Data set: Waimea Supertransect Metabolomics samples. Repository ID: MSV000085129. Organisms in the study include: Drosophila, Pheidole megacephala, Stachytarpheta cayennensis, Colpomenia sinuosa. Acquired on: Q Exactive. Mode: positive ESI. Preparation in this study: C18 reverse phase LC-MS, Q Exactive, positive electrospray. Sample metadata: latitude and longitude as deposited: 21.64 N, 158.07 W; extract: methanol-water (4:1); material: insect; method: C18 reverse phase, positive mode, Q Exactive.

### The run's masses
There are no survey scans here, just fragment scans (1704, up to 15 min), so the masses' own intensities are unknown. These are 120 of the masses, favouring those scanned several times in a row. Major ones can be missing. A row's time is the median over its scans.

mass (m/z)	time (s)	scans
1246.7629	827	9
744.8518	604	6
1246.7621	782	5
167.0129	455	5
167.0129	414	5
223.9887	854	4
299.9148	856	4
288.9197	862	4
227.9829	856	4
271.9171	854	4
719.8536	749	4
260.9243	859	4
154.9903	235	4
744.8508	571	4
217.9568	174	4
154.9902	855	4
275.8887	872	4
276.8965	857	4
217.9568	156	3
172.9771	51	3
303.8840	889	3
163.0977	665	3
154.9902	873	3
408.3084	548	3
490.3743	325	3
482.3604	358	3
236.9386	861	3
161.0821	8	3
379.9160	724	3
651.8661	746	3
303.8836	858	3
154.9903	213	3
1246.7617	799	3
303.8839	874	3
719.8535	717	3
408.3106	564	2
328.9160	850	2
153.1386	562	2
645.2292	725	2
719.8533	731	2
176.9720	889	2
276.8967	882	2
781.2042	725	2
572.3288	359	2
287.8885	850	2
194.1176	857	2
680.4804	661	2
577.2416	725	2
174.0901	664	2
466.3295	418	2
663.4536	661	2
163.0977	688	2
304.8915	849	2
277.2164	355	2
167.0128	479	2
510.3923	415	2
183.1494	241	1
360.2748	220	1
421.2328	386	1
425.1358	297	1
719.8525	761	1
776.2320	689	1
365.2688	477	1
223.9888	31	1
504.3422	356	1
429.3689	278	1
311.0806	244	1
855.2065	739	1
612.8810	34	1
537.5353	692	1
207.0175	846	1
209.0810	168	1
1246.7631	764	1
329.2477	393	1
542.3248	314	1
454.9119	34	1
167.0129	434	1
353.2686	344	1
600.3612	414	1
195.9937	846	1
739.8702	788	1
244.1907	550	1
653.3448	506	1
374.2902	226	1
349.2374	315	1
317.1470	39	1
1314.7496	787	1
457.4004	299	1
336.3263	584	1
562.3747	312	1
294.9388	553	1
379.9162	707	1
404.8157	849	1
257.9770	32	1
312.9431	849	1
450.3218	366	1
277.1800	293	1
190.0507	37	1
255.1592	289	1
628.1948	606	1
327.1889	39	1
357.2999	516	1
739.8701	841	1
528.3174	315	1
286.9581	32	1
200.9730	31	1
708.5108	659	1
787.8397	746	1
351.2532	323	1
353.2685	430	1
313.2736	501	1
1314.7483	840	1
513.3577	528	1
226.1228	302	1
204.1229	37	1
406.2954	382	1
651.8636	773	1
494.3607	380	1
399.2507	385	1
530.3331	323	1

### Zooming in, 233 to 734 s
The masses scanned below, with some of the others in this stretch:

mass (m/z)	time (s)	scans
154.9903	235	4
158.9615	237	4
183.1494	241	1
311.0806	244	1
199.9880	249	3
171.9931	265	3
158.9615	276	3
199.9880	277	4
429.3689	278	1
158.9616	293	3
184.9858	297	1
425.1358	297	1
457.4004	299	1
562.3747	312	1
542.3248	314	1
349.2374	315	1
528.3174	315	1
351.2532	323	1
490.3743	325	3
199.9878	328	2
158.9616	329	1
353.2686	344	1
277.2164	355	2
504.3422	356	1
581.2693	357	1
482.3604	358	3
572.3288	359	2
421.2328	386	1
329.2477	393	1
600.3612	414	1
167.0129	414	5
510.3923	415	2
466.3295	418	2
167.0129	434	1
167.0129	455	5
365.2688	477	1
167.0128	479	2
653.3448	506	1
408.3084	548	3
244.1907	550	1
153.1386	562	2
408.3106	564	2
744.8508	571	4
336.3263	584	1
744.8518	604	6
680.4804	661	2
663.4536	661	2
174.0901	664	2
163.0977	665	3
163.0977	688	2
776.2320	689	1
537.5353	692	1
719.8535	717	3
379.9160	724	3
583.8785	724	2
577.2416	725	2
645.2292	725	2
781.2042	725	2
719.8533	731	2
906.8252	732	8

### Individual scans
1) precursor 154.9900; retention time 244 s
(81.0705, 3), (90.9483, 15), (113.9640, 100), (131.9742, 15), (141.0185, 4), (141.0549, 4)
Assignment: Reads as iron adduct ion (FeC4H7N2O+). Estimated probability 0.86.

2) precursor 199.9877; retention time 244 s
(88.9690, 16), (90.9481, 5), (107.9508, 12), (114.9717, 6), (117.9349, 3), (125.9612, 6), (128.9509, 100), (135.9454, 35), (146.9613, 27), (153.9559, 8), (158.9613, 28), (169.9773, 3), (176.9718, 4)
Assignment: Likely inorganic or metal-containing ion. Estimated probability 0.80.

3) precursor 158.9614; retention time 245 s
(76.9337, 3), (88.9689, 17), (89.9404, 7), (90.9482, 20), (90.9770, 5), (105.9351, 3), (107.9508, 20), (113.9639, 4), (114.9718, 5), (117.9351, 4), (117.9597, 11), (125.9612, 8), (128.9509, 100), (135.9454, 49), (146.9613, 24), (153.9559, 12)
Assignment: Likely salt cluster ion. Estimated probability 0.80.

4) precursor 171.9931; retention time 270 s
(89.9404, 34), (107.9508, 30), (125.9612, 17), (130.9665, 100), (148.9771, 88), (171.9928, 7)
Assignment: Likely inorganic or metal-containing ion. Estimated probability 0.80.

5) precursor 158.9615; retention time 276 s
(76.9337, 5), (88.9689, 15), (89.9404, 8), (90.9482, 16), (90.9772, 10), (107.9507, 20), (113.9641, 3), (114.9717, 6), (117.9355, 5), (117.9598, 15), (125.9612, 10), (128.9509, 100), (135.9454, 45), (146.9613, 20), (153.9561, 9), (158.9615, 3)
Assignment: Likely salt cluster ion. Estimated probability 0.80.

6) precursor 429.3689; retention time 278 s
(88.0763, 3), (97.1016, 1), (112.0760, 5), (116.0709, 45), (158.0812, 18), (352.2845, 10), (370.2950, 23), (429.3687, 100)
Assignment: Ion formula probably C24H49N2O4+. Estimated probability 0.69. Likely class: Carboxylic acids and derivatives.
Peak assignments: 88.0763 = C4H10NO+; 112.0760 = C6H10NO+; 116.0709 = C5H10NO2+; 158.0812 = C7H12NO3+; 352.2845 = C21H38NO3+; 370.2950 = C21H40NO4+ loss of C3H9N; 429.3687 = C24H49N2O4+ precursor

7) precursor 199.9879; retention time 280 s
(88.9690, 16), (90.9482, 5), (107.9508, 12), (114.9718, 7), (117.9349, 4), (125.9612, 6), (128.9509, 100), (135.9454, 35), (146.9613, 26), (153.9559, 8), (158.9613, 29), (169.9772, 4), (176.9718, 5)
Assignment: Likely inorganic or metal-containing ion. Estimated probability 0.80.

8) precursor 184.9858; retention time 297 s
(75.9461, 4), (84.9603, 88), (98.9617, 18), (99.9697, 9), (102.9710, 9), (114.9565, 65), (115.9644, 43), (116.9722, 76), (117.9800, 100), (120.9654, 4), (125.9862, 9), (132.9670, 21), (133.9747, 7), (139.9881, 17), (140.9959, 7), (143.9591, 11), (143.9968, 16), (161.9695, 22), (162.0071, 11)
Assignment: Likely inorganic or metal-containing ion. Estimated probability 0.80.

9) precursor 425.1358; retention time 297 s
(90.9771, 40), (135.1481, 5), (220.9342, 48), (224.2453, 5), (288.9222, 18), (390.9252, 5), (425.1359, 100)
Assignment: Ion formula probably C22H26KO6+. This ion alone may not settle the call. Much of the strong signal is not assigned to this ion.

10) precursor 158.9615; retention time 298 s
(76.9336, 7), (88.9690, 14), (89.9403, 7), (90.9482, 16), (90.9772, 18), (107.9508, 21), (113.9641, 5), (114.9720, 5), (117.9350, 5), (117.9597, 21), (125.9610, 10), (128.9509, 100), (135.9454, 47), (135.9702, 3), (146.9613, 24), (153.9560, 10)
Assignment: Likely salt cluster ion. Estimated probability 0.80.

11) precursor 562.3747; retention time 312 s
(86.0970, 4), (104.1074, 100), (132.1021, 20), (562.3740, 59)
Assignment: Tentatively LDGCC 22:6, CCC=CCC=CCC=CCC=CCC=CCC=CCCC(=O)OCC(O)COC(OCC[N+](C)(C)C)C(=O)[O-] or a related isomer (C32H51NO7, [M+H]+). Estimated probability 0.67. Likely class: Glycerolipids.
Peak assignments: 86.0970 = C5H12N+; 104.1074 = C5H14NO+; 132.1021 = C6H14NO2+; 562.3740 = C32H52NO7+ precursor

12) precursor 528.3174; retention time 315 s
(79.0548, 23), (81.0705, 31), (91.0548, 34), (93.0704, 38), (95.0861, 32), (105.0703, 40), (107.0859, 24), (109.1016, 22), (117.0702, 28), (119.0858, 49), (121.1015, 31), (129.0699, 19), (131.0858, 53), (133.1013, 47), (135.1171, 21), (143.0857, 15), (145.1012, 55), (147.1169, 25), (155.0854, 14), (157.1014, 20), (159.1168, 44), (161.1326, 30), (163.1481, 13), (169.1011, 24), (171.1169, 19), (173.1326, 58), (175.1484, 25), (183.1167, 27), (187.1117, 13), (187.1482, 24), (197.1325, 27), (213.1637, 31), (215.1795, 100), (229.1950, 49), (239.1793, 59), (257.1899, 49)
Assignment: Ion formula probably C27H46NO9+. Estimated probability 0.60.
Peak assignments: 79.0548 = C6H7+; 81.0705 = C6H9+; 91.0548 = C7H7+; 93.0704 = C7H9+; 95.0861 = C7H11+; 105.0703 = C8H9+; 107.0859 = C8H11+; 109.1016 = C8H13+; 117.0702 = C9H9+; 119.0858 = C9H11+; 121.1015 = C9H13+; 129.0699 = C10H9+; 131.0858 = C10H11+; 133.1013 = C10H13+; 135.1171 = C10H15+; 143.0857 = C11H11+; 145.1012 = C11H13+; 147.1169 = C11H15+; 155.0854 = C12H11+; 157.1014 = C12H13+; 159.1168 = C12H15+; 161.1326 = C12H17+; 163.1481 = C12H19+; 169.1011 = C13H13+; 171.1169 = C13H15+; 173.1326 = C13H17+; 175.1484 = C13H19+; 183.1167 = C14H15+; 187.1117 = C13H15O+; 187.1482 = C14H19+; 197.1325 = C15H17+; 213.1637 = C16H21+; 215.1795 = C16H23+; 229.1950 = C17H25+; 239.1793 = C18H23+; 257.1899 = C18H25O+

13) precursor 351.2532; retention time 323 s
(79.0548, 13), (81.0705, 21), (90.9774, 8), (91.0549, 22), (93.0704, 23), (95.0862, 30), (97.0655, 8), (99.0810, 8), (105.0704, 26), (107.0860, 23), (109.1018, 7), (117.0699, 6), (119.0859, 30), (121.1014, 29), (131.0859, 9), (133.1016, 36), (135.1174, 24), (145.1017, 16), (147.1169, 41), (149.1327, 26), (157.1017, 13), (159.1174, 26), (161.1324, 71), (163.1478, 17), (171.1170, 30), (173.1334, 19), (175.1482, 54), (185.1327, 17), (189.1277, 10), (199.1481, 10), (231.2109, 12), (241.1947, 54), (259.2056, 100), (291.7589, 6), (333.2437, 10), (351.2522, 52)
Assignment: Likely the lipid MG 18:4 (C21H34O4, [M+H]+). Estimated probability 0.71.
Peak assignments: 79.0548 = C6H7+; 81.0705 = C6H9+; 91.0549 = C7H7+; 93.0704 = C7H9+; 95.0862 = C7H11+; 97.0655 = C6H9O+; 99.0810 = C6H11O+; 105.0704 = C8H9+; 107.0860 = C8H11+; 109.1018 = C8H13+; 117.0699 = C9H9+; 119.0859 = C9H11+; 121.1014 = C9H13+; 131.0859 = C10H11+; 133.1016 = C10H13+; 135.1174 = C10H15+; 145.1017 = C11H13+; 147.1169 = C11H15+; 149.1327 = C11H17+; 157.1017 = C12H13+; 159.1174 = C12H15+ loss of C9H20O4; 161.1324 = C12H17+ loss of C9H18O4; 163.1478 = C12H19+ loss of C9H16O4; 171.1170 = C13H15+; 173.1334 = C13H17+ loss of C8H18O4; 175.1482 = C13H19+ loss of C8H16O4; 185.1327 = C14H17+; 189.1277 = C13H17O+ loss of C8H18O3; 231.2109 = C17H27+ loss of C4H8O4; 259.2056 = C18H27O+ loss of C3H8O3; 333.2437 = C21H33O3+ loss of H2O; 351.2522 = C21H35O4+ precursor

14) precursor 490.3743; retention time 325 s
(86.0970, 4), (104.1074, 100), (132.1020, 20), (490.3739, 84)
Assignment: [M+H]+ of C26H51NO7; probably LDGCC 16:0, CCCCCCCCCCCCCCCC(=O)OCC(O)COC(OCC[N+](C)(C)C)C(=O)[O-] or a near isomer. Estimated probability 0.84.
Peak assignments: 104.1074 = C5H14NO+; 132.1020 = C6H14NO2+; 490.3739 = C26H52NO7+ precursor

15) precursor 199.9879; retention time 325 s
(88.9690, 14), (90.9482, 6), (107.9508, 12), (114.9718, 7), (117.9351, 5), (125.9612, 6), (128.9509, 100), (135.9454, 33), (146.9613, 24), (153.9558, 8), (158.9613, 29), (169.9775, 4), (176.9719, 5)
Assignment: Likely inorganic or metal-containing ion. Estimated probability 0.80.

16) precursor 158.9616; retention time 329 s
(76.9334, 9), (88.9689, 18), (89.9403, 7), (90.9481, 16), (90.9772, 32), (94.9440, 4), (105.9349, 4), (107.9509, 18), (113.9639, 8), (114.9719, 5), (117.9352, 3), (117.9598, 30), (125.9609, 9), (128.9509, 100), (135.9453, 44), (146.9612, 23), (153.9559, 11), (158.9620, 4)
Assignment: Likely salt cluster ion. Estimated probability 0.80.

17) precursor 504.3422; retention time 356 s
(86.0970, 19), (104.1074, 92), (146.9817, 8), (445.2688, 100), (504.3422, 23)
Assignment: Tentatively the lipid LPC O-16:0 (C24H52NO6P, [M+Na]+). Estimated probability 0.64.
Peak assignments: 86.0970 = C5H12N+; 104.1074 = C5H14NO+; 146.9817 = C2H5NaO4P+; 445.2688 = C21H43NaO6P+ loss of C3H9N; 504.3422 = C24H52NNaO6P+ precursor

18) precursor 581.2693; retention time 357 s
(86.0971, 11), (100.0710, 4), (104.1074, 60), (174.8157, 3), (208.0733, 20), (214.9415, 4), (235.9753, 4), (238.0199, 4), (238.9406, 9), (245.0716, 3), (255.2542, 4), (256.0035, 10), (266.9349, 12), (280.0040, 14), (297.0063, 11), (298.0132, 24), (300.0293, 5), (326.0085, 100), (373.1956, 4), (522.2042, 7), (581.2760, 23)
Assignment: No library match. No formula scored well.

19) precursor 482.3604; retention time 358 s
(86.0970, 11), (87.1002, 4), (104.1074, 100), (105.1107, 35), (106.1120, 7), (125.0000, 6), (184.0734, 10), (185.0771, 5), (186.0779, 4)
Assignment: Comes out with scan 17, and together they fit one molecule, C24H52NO6P, as [M+Na]+ there and [M+H]+ here. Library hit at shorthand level: LPC O-16:0 | C24H52NO6P | [M+H]+. Class: ether lysophosphatidylcholine.
Peak assignments: 86.0970 = C5H12N+; 104.1074 = C5H14NO+; 125.0000 = C2H6O4P+; 184.0734 = C5H15NO4P+

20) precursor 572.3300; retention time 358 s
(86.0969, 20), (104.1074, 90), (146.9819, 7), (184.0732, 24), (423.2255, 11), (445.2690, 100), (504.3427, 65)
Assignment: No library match. No formula scored well.

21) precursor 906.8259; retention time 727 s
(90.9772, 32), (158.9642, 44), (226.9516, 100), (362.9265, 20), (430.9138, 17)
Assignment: Likely salt cluster ion. This scan alone may not settle the call. Estimated probability 0.88.

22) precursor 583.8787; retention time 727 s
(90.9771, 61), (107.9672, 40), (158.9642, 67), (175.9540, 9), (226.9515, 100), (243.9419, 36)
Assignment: Likely inorganic or metal-containing ion. Estimated probability 0.80.

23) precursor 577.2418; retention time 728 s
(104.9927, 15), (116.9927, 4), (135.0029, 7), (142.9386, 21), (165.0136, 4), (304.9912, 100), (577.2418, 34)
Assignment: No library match. Formula candidates: C27H46O7PS2+ 0.13.

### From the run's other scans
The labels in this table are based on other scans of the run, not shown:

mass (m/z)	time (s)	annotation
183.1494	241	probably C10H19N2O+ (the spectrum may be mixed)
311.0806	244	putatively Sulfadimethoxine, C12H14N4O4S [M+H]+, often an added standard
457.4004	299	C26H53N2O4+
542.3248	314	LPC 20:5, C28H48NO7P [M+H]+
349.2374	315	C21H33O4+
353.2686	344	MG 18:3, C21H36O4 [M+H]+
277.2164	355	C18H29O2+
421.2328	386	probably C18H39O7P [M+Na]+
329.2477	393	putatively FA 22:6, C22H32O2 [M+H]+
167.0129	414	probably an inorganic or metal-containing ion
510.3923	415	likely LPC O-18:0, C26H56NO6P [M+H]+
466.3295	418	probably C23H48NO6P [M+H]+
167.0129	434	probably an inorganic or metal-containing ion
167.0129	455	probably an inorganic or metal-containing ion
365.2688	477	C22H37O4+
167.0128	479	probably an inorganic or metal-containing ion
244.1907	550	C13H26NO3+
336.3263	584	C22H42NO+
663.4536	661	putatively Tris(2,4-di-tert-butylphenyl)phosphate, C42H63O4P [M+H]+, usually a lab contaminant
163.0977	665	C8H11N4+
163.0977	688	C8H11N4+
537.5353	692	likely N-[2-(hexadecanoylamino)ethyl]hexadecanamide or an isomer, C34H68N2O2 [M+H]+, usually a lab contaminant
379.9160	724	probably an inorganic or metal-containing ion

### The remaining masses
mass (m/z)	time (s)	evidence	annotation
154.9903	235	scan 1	probably an iron adduct ion
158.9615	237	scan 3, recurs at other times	probably a salt cluster ion (perhaps background, or a peak's tail)
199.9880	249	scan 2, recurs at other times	probably an inorganic or metal-containing ion (perhaps background, or a peak's tail)
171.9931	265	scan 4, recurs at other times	probably an inorganic or metal-containing ion (perhaps background, or a peak's tail)
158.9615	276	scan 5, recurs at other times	probably a salt cluster ion (perhaps background, or a peak's tail)
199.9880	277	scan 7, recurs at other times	probably an inorganic or metal-containing ion (perhaps background, or a peak's tail)
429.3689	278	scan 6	tentatively C24H49N2O4+
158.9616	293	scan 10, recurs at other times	probably a salt cluster ion (perhaps background, or a peak's tail)
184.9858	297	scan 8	probably an inorganic or metal-containing ion
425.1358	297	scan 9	tentatively C22H26KO6+ (the spectrum may be mixed)
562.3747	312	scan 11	tentatively LDGCC 22:6 or an isomer, C32H51NO7 [M+H]+
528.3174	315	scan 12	tentatively C27H46NO9+
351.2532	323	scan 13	likely MG 18:4, C21H34O4 [M+H]+
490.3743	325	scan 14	likely LDGCC 16:0 or an isomer, C26H51NO7 [M+H]+
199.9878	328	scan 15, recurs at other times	probably an inorganic or metal-containing ion (perhaps background, or a peak's tail)
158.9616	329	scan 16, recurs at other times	probably a salt cluster ion (perhaps background, or a peak's tail)
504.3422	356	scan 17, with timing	probably [M+Na]+ of the molecule that gives 482.3604 (putatively LPC O-16:0)
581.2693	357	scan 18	unknown
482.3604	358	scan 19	putatively LPC O-16:0, C24H52NO6P [M+H]+
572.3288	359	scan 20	unknown
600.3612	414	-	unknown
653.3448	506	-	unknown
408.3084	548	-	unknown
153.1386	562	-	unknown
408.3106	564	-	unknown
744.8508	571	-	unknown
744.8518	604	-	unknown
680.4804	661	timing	probably [M+NH4]+ of the molecule that gives 663.4536 (putatively Tris(2,4-di-tert-butylphenyl)phosphate), usually a lab contaminant
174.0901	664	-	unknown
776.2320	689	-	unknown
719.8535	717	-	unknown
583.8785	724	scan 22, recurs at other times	probably an inorganic or metal-containing ion (perhaps background, or a peak's tail)
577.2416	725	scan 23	unknown
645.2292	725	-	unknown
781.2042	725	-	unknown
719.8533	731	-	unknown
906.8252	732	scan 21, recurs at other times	probably a salt cluster ion (perhaps background, or a peak's tail)

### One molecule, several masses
- At 358 s, 2 masses probably come from one molecule, putatively LPC O-16:0 (C24H52NO6P): 482.3604 [M+H]+ and 504.3422 [M+Na]+.
- At 661 s, 2 masses probably come from one molecule, putatively Tris(2,4-di-tert-butylphenyl)phosphate (C42H63O4P), usually a lab contaminant: 663.4536 [M+H]+ and 680.4804 [M+NH4]+.